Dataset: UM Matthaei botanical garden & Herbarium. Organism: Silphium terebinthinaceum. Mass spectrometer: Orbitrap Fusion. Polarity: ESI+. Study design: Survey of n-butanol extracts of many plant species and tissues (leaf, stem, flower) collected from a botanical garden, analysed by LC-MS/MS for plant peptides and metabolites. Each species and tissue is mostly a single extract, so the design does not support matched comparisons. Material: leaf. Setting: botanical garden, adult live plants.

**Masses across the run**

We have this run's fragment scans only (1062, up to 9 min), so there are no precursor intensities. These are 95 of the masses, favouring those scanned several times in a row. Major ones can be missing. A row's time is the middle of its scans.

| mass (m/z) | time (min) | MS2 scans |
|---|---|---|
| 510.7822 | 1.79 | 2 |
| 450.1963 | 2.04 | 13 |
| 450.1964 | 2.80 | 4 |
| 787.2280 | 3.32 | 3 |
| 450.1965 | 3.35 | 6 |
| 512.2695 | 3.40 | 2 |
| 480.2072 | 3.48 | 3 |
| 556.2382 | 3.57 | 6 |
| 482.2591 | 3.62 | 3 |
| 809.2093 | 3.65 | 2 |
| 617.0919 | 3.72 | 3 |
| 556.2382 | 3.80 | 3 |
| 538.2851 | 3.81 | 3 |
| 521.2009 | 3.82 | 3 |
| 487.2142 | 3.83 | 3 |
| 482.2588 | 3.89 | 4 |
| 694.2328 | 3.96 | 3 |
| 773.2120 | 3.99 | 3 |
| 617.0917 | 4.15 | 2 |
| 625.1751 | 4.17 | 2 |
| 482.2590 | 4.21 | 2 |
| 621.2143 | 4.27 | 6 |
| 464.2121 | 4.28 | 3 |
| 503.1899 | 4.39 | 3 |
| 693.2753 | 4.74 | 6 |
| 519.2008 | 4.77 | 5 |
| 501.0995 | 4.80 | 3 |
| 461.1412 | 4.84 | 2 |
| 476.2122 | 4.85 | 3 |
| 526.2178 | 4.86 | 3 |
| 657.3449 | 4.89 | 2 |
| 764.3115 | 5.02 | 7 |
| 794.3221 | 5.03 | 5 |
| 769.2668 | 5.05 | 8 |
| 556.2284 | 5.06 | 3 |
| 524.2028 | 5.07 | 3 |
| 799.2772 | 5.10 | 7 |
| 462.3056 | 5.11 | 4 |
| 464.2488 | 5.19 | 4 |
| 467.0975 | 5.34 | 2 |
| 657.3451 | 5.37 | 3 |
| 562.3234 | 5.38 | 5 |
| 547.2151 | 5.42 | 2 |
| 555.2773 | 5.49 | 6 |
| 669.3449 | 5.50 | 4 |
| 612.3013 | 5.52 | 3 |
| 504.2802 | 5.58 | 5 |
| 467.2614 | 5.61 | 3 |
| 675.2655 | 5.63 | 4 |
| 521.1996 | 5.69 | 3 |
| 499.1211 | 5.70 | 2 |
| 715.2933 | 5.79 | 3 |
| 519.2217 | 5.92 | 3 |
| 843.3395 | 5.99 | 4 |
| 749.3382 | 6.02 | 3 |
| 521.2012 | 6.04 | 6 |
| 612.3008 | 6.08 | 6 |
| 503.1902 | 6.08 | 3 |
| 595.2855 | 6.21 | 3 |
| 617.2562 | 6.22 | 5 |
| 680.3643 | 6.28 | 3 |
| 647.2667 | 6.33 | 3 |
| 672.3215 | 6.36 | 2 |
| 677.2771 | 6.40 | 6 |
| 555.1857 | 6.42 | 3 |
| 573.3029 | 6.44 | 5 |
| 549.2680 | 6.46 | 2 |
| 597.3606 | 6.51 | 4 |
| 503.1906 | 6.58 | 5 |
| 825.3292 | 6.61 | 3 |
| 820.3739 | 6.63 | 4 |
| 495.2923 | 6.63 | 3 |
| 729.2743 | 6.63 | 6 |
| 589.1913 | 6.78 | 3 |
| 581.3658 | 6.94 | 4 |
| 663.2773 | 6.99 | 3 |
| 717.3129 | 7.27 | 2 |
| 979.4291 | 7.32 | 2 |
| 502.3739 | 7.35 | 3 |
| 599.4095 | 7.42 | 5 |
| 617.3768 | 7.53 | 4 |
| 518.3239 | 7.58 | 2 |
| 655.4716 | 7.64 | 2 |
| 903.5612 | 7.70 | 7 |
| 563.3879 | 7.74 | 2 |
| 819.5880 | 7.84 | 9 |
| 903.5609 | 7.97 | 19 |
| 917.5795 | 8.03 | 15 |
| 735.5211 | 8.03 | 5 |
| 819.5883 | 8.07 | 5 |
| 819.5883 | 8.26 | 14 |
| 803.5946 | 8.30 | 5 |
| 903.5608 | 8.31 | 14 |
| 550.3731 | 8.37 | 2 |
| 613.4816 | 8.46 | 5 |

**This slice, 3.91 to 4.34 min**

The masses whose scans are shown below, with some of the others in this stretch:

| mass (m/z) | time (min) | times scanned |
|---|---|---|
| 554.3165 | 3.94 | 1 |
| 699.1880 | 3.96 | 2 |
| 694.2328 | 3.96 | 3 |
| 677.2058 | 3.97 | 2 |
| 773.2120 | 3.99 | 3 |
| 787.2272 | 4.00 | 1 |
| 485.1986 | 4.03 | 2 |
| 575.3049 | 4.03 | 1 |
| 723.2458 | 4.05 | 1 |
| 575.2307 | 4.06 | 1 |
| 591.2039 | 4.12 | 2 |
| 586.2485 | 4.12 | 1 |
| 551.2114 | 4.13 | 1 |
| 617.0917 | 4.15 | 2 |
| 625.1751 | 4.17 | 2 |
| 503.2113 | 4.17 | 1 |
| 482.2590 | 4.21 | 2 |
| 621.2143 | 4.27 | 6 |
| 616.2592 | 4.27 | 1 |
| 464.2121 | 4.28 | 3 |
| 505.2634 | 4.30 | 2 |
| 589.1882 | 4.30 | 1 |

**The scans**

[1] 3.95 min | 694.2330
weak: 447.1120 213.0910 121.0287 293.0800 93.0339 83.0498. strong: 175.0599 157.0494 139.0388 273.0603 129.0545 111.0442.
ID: C32H40NO16+; most likely C32H36O16 as [M+NH4]+. No structure assigned. Confidence 0.86. Class: Organooxygen compounds.
Peak formulas, by exact mass: 111.0442 = C6H7O2+ | 121.0287 = C7H5O2+ | 129.0545 = C6H9O3+ | 139.0388 = C7H7O3+ | 157.0494 = C7H9O4+ | 175.0599 = C7H11O5+ | 213.0910 = C14H13O2+ | 273.0603 = C11H13O8+ | 447.1120 = C18H23O13+

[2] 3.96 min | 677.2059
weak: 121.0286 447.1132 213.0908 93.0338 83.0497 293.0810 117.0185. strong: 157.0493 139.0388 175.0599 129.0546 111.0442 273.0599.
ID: Comes out with scan 1, and together they fit one molecule, C32H36O16, as [M+NH4]+ there and [M+H]+ here. So this ion is probably C32H37O16+.
Peak formulas, by exact mass: 83.0497 = C5H7O+ | 93.0338 = C6H5O+ | 111.0442 = C6H7O2+ | 121.0286 = C7H5O2+ | 129.0546 = C6H9O3+ | 139.0388 = C7H7O3+ | 157.0493 = C7H9O4+ | 175.0599 = C7H11O5+ | 213.0908 = C14H13O2+ | 273.0599 = C11H13O8+ | 447.1132 = C18H23O13+

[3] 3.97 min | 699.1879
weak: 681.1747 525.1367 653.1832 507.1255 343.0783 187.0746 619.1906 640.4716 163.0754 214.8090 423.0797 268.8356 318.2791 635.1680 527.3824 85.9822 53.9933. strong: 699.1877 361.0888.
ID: Appears at about the same time as scan 1, and together they fit one molecule, C32H36O16, as [M+NH4]+ there and [M+Na]+ here. That would make the ion C32H36NaO16+.
Peak formulas, by exact mass: 163.0754 = C10H11O2+ | 187.0746 = C12H11O2+ | 343.0783 = C16H16NaO7+ | 361.0888 = C16H18NaO8+ | 507.1255 = C25H24NaO10+ | 525.1367 = C25H26NaO11+ | 653.1832 = C31H34NaO14+ loss of CH2O2 | 699.1877 = precursor

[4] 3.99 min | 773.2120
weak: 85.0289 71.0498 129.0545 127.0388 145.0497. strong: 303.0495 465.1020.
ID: C33H41O21+; most likely C33H40O21 as [M+H]+. No structure assigned. Confidence 1.00. Class: Flavonoids.
Possible structures for C33H40O21 [M+H]+ (probability): CC1OC(OC2C(Oc3c(-c4ccc(O)c(O)c4)oc4cc(OC5OC(CO)C(O)C(O)C5O)cc(O)c4c3=O)OC(CO)C(O)C2O)C(O)C(O)C1O, p=0.08 | CC1OC(OCC2OC(Oc3c(-c4ccc(O)cc4)oc4cc(O)c(OC5OC(CO)C(O)C(O)C5O)c(O)c4c3=O)C(O)C(O)C2O)C(O)C(O)C1O, p=0.04 | CC1OC(OCC2OC(Oc3cc(O)c4c(=O)c(OC5OC(CO)C(O)C(O)C5O)c(-c5ccc(O)c(O)c5)oc4c3)C(O)C(O)C2O)C(O)C(O)C1O, p=0.03 | other, p=0.85
Peak formulas, by exact mass: 71.0498 = C4H7O+ | 85.0289 = C4H5O2+ | 129.0545 = C6H9O3+ | 303.0495 = C15H11O7+ | 465.1020 = C21H21O12+

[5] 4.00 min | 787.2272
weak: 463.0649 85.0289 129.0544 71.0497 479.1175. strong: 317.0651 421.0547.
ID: C34H43O21+; most likely C34H42O21 as [M+H]+. No structure assigned. Confidence 0.95. Class: Flavonoids.
Possible structures for C34H42O21 [M+H]+ (probability): COc1cc(-c2oc3cc(OC4OC(CO)C(O)C(O)C4O)cc(O)c3c(=O)c2OC2OC(COC3OC(C)C(O)C(O)C3O)C(O)C(O)C2O)ccc1O, p=0.12 | COc1cc(-c2oc3cc(OC4OC(CO)C(O)C(O)C4O)cc(O)c3c(=O)c2OC2OC(CO)C(O)C(O)C2OC2OC(C)C(O)C(O)C2O)ccc1O, p=0.06 | COc1cc(-c2oc3cc(OC4OC(COC5OC(C)C(O)C(O)C5O)C(O)C(O)C4O)cc(O)c3c(=O)c2OC2OC(CO)C(O)C(O)C2O)ccc1O, p=0.05 | COc1ccc(-c2oc3cc(OC4OC(CO)C(O)C(O)C4O)cc(O)c3c(=O)c2OC2OC(COC3OC(C)C(O)C(O)C3O)C(O)C(O)C2O)cc1O, p=0.05 | other, p=0.72
Peak formulas, by exact mass: 71.0497 = C4H7O+ | 85.0289 = C4H5O2+ | 129.0544 = C6H9O3+ | 317.0651 = C16H13O7+ | 421.0547 = C22H13O9+ | 479.1175 = C22H23O12+

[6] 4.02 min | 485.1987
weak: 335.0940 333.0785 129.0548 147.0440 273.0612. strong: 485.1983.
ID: The ion is C21H34NaO11+. Confidence 0.98.
Peak formulas, by exact mass: 333.0785 = C11H18NaO10+ | 335.0940 = C11H20NaO10+ | 485.1983 = precursor

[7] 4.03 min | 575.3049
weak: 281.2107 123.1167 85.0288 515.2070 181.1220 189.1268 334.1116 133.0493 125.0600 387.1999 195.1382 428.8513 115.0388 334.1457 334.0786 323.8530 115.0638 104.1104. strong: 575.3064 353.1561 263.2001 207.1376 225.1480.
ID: Small ions: 133.0493 C5H9O4+, 125.0600 C7H9O2+, 123.1167 C9H15+, 115.0388 C5H7O3+, 85.0288 C4H5O2+. No formula scored well. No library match.

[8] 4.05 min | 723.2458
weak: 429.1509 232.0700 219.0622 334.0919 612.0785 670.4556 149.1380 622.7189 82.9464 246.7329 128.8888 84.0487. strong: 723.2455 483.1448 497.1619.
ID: Best ion formula, uncertain: C32H44NaO17+.

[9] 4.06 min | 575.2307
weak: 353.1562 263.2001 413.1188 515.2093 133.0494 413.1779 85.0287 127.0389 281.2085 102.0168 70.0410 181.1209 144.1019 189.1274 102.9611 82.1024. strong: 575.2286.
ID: Neutral losses: C2H4O2 to 515.2093, C6H10O5 to 413.1779. Small ions: 144.1019 C7H14NO2+, 133.0494 C5H9O4+, 127.0389 C6H7O3+, 85.0287 C4H5O2+. No formula scored well. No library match.

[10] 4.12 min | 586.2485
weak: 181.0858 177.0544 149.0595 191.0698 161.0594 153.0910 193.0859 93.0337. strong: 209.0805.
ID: [M+NH4]+ of C27H36O13; a weak lead is Citrusin B, COc1cc(C(O)C(CO)Oc2c(OC)cc(C=CCO)cc2OC)ccc1OC1OC(CO)C(O)C(O)C1O or something close to it. Confidence 0.52.
Possible structures for C27H36O13 [M+NH4]+ (probability): Citrusin B, COc1cc(C(O)C(CO)Oc2c(OC)cc(C=CCO)cc2OC)ccc1OC1OC(CO)C(O)C(O)C1O, p=0.30 | Guaiacylglycerol beta-sinapyl ether 7-O-glucoside, COc1cc(C(OC2OC(CO)C(O)C(O)C2O)C(CO)Oc2c(OC)cc(C=CCO)cc2OC)ccc1O, p=0.11 | COc1cc(C(O)C(CO)Oc2c(OC)cc(C=CCOC3OC(CO)C(O)C(O)C3O)cc2OC)ccc1O, p=0.03 | other, p=0.56
Peak formulas, by exact mass: 149.0595 = C9H9O2+ | 153.0910 = C9H13O2+ | 161.0594 = C10H9O2+ | 177.0544 = C10H9O3+ | 181.0858 = C10H13O3+ | 191.0698 = C11H11O3+ | 193.0859 = C11H13O3+ | 209.0805 = C11H13O4+

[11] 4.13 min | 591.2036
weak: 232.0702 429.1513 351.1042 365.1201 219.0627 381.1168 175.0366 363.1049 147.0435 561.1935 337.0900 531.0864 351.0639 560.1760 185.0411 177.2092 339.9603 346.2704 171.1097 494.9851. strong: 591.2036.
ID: Comes out with scan 10, and the two masses fit one molecule, C27H36O13, as [M+NH4]+ there and [M+Na]+ here. [M+Na]+ of C27H36O13; a weak lead is Citrusin B, COc1cc(C(O)C(CO)Oc2c(OC)cc(C=CCO)cc2OC)ccc1OC1OC(CO)C(O)C(O)C1O or something close to it. Confidence 0.61. Class: Lignan glycosides.
Peak formulas, by exact mass: 147.0435 = C9H7O2+ | 175.0366 = C8H8NaO3+ | 185.0411 = C6H10NaO5+ | 219.0627 = C10H12NaO4+ | 232.0702 = C11H13NaO4+• | 337.0900 = C14H18NaO8+ | 351.1042 = C15H20NaO8+ | 363.1049 = C16H20NaO8+ | 365.1201 = C16H22NaO8+ | 381.1168 = C18H21O9+ | 429.1513 = C21H26NaO8+ | 561.1935 = C26H34NaO12+ loss of CH2O | 591.2036 = precursor

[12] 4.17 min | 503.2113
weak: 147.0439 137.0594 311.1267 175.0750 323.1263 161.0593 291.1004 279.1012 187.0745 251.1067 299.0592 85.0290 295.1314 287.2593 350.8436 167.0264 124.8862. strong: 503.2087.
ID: C22H32N4NaO8+; most likely C22H32N4O8 as [M+Na]+. No structure assigned. Confidence 0.86. Class: Polypeptides. Another ion of the same compound would help confirm this.
Peak formulas, by exact mass: 85.0290 = C4H5O2+ | 137.0594 = C8H9O2+ | 147.0439 = C9H7O2+ | 161.0593 = C10H9O2+ | 175.0750 = C11H11O2+ | 187.0745 = C12H11O2+ | 251.1067 = C17H15O2+ | 299.0592 = C8H12N4NaO7+ | 311.1267 = C19H19O4+ | 503.2087 = precursor

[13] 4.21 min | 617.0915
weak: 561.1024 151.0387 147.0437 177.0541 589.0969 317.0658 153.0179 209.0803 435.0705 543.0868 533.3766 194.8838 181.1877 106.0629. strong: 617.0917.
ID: Neutral losses: CO to 589.0969. Formula candidates: C31H21O14+, score 0.88. The first would be C31H20O14 as [M+H]+. Under C31H21O14+: fragments: 589.0969 C30H21O13+, 561.1024 C29H21O12+, 435.0705 C23H15O9+, 317.0658 C16H13O7+, 177.0541 C10H9O3+, 153.0179 C7H5O4+, 151.0387 C8H7O3+, 147.0437 C9H7O2+. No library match.

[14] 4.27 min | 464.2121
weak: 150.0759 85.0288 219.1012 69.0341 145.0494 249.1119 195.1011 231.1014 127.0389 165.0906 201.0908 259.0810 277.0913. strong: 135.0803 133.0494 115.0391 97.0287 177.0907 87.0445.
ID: [M+NH4]+ of C20H30O11; a weak lead is COc1ccc(CCOC2OC(COC3OC(CO)C(O)C3O)C(O)C(O)C2O)cc1 or something close to it. Confidence 0.51. Class: Organooxygen compounds.
Possible structures for C20H30O11 [M+NH4]+ (probability): COc1ccc(CCOC2OC(COC3OC(CO)C(O)C3O)C(O)C(O)C2O)cc1, p=0.36 | COc1ccc(CCOC2OC(COC3OCC(O)C(O)C3O)C(O)C(O)C2O)cc1, p=0.04 | other, p=0.60
Peak formulas, by exact mass: 69.0341 = C4H5O+ | 85.0288 = C4H5O2+ | 87.0445 = C4H7O2+ | 97.0287 = C5H5O2+ | 115.0391 = C5H7O3+ | 127.0389 = C6H7O3+ | 133.0494 = C5H9O4+ | 135.0803 = C9H11O+ | 145.0494 = C6H9O4+ | 150.0759 = C5H12NO4+ | 165.0906 = C10H13O2+ | 177.0907 = C11H13O2+ | 195.1011 = C11H15O3+ | 201.0908 = C13H13O2+ | 219.1012 = C13H15O3+ | 231.1014 = C14H15O3+ | 249.1119 = C14H17O4+

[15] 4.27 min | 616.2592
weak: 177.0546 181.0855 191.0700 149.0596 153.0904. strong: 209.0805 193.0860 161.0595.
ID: [M+NH4]+ of C28H38O14; a weak lead is COc1cc(C=CCO)cc(OC)c1OC(CO)C(O)c1cc(OC)c(OC2OC(CO)C(O)C(O)C2O)c(OC)c1 or something close to it. Confidence 0.52.
Possible structures for C28H38O14 [M+NH4]+ (probability): COc1cc(C=CCO)cc(OC)c1OC(CO)C(O)c1cc(OC)c(OC2OC(CO)C(O)C(O)C2O)c(OC)c1, p=0.11 | COc1cc(C(O)C(COC2OC(CO)C(O)C(O)C2O)Oc2c(OC)cc(C=CCO)cc2OC)cc(OC)c1O, p=0.09 | COc1cc(C(O)C(CO)Oc2c(OC)cc(C=CCOC3OC(CO)C(O)C(O)C3O)cc2OC)cc(OC)c1O, p=0.04 | COc1cc(C(O)C(COC2C(O)OC(CO)C(O)C2O)Oc2c(OC)cc(C=CCO)cc2OC)cc(OC)c1O, p=0.03 | other, p=0.73
Peak formulas, by exact mass: 149.0596 = C9H9O2+ | 153.0904 = C9H13O2+ | 161.0595 = C10H9O2+ | 177.0546 = C10H9O3+ | 181.0855 = C10H13O3+ | 191.0700 = C11H11O3+ | 193.0860 = C11H13O3+ | 209.0805 = C11H13O4+

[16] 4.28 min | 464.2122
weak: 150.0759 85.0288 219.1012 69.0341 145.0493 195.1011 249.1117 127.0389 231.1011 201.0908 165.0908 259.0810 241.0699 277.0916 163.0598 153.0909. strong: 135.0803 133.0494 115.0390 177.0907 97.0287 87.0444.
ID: [M+NH4]+ of C20H30O11; a weak lead is COc1ccc(CCOC2OC(COC3OC(CO)C(O)C3O)C(O)C(O)C2O)cc1 or something close to it. Confidence 0.51. Class: Organooxygen compounds.
Possible structures for C20H30O11 [M+NH4]+ (probability): COc1ccc(CCOC2OC(COC3OC(CO)C(O)C3O)C(O)C(O)C2O)cc1, p=0.36 | COc1ccc(CCOC2OC(COC3OCC(O)C(O)C3O)C(O)C(O)C2O)cc1, p=0.04 | other, p=0.60
Peak formulas, by exact mass: 69.0341 = C4H5O+ | 85.0288 = C4H5O2+ | 87.0444 = C4H7O2+ | 97.0287 = C5H5O2+ | 115.0390 = C5H7O3+ | 127.0389 = C6H7O3+ | 133.0494 = C5H9O4+ | 135.0803 = C9H11O+ | 145.0493 = C6H9O4+ | 150.0759 = C5H12NO4+ | 165.0908 = C10H13O2+ | 177.0907 = C11H13O2+ | 195.1011 = C11H15O3+ | 201.0908 = C13H13O2+ | 219.1012 = C13H15O3+ | 231.1011 = C14H15O3+ | 249.1117 = C14H17O4+

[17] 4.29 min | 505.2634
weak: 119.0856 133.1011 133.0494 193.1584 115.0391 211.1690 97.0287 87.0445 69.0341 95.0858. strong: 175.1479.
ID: The ion is C24H41O11+. Confidence 0.98.
Peak formulas, by exact mass: 87.0445 = C4H7O2+ | 97.0287 = C5H5O2+ | 115.0391 = C5H7O3+ | 119.0856 = C9H11+ | 133.0494 = C5H9O4+ | 133.1011 = C10H13+ | 175.1479 = C13H19+ | 193.1584 = C13H21O+ | 211.1690 = C13H23O2+

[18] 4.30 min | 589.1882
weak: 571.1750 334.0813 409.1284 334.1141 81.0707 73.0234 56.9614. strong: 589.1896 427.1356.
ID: Best ion formula, uncertain: C27H34NaO13+. Confidence 0.70.
Peak formulas, by exact mass: 81.0707 = C6H9+ | 427.1356 = C21H24NaO8+ | 589.1896 = precursor

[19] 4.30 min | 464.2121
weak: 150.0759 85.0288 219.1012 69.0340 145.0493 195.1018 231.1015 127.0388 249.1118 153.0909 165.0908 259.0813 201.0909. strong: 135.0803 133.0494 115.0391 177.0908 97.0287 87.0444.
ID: [M+NH4]+ of C20H30O11; a weak lead is COc1ccc(CCOC2OC(COC3OC(CO)C(O)C3O)C(O)C(O)C2O)cc1 or something close to it. Confidence 0.51. Class: Organooxygen compounds.
Possible structures for C20H30O11 [M+NH4]+ (probability): COc1ccc(CCOC2OC(COC3OC(CO)C(O)C3O)C(O)C(O)C2O)cc1, p=0.36 | COc1ccc(CCOC2OC(COC3OCC(O)C(O)C3O)C(O)C(O)C2O)cc1, p=0.04 | other, p=0.60
Peak formulas, by exact mass: 69.0340 = C4H5O+ | 85.0288 = C4H5O2+ | 87.0444 = C4H7O2+ | 97.0287 = C5H5O2+ | 115.0391 = C5H7O3+ | 127.0388 = C6H7O3+ | 133.0494 = C5H9O4+ | 135.0803 = C9H11O+ | 145.0493 = C6H9O4+ | 150.0759 = C5H12NO4+ | 153.0909 = C9H13O2+ | 165.0908 = C10H13O2+ | 177.0908 = C11H13O2+ | 195.1018 = C11H15O3+ | 219.1012 = C13H15O3+ | 231.1015 = C14H15O3+ | 249.1118 = C14H17O4+

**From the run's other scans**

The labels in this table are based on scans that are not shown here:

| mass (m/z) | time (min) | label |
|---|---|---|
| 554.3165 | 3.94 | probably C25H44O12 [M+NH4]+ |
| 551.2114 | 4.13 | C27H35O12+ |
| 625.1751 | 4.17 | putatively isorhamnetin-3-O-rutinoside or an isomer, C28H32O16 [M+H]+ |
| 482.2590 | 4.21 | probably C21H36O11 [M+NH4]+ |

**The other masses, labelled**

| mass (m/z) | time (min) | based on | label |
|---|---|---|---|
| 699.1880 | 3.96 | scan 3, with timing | probably [M+Na]+ of the molecule that gives 694.2328 (C32H36O16) |
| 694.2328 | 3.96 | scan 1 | probably C32H36O16 [M+NH4]+ |
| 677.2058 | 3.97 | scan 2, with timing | probably [M+H]+ of the molecule that gives 694.2328 (C32H36O16) |
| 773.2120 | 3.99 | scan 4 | probably C33H40O21 [M+H]+ |
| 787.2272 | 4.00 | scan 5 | probably C34H42O21 [M+H]+ |
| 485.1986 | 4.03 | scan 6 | C21H34NaO11+ |
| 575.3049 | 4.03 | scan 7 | unknown |
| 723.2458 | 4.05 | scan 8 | tentatively C32H44NaO17+ |
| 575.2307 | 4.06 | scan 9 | unknown |
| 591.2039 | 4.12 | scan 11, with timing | probably [M+Na]+ of the molecule that gives 586.2485 (tentatively Citrusin B or an isomer) |
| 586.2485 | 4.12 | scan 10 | tentatively Citrusin B or an isomer, C27H36O13 [M+NH4]+ |
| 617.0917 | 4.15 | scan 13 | unknown |
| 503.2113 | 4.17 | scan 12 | probably C22H32N4O8 [M+Na]+ |
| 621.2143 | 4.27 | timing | probably [M+Na]+ of the molecule that gives 616.2592 (C28H38O14) |
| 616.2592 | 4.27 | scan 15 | tentatively COc1cc(C=CCO)cc(OC)c1OC(CO)C(O)c1cc(OC)c(OC2OC(CO)C(O)C(O)C2O)c(OC)c1 or an isomer, C28H38O14 [M+NH4]+ |
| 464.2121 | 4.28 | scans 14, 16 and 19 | tentatively COc1ccc(CCOC2OC(COC3OC(CO)C(O)C3O)C(O)C(O)C2O)cc1 or an isomer, C20H30O11 [M+NH4]+ |
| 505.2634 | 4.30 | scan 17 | C24H41O11+ |
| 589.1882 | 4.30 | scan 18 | tentatively C27H34NaO13+ |

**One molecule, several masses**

- At 3.96 min, 3 masses probably come from one molecule, C32H36O16: 694.2328 [M+NH4]+, 677.2058 [M+H]+ and 699.1880 [M+Na]+.
- At 4.12 min, 2 masses probably come from one molecule, tentatively Citrusin B or an isomer (C27H36O13): 586.2485 [M+NH4]+ and 591.2039 [M+Na]+.
- At 4.27 min, 2 masses probably come from one molecule, tentatively COc1cc(C=CCO)cc(OC)c1OC(CO)C(O)c1cc(OC)c(OC2OC(CO)C(O)C(O)C2O)c(OC)c1 or an isomer (C28H38O14): 616.2592 [M+NH4]+ and 621.2143 [M+Na]+.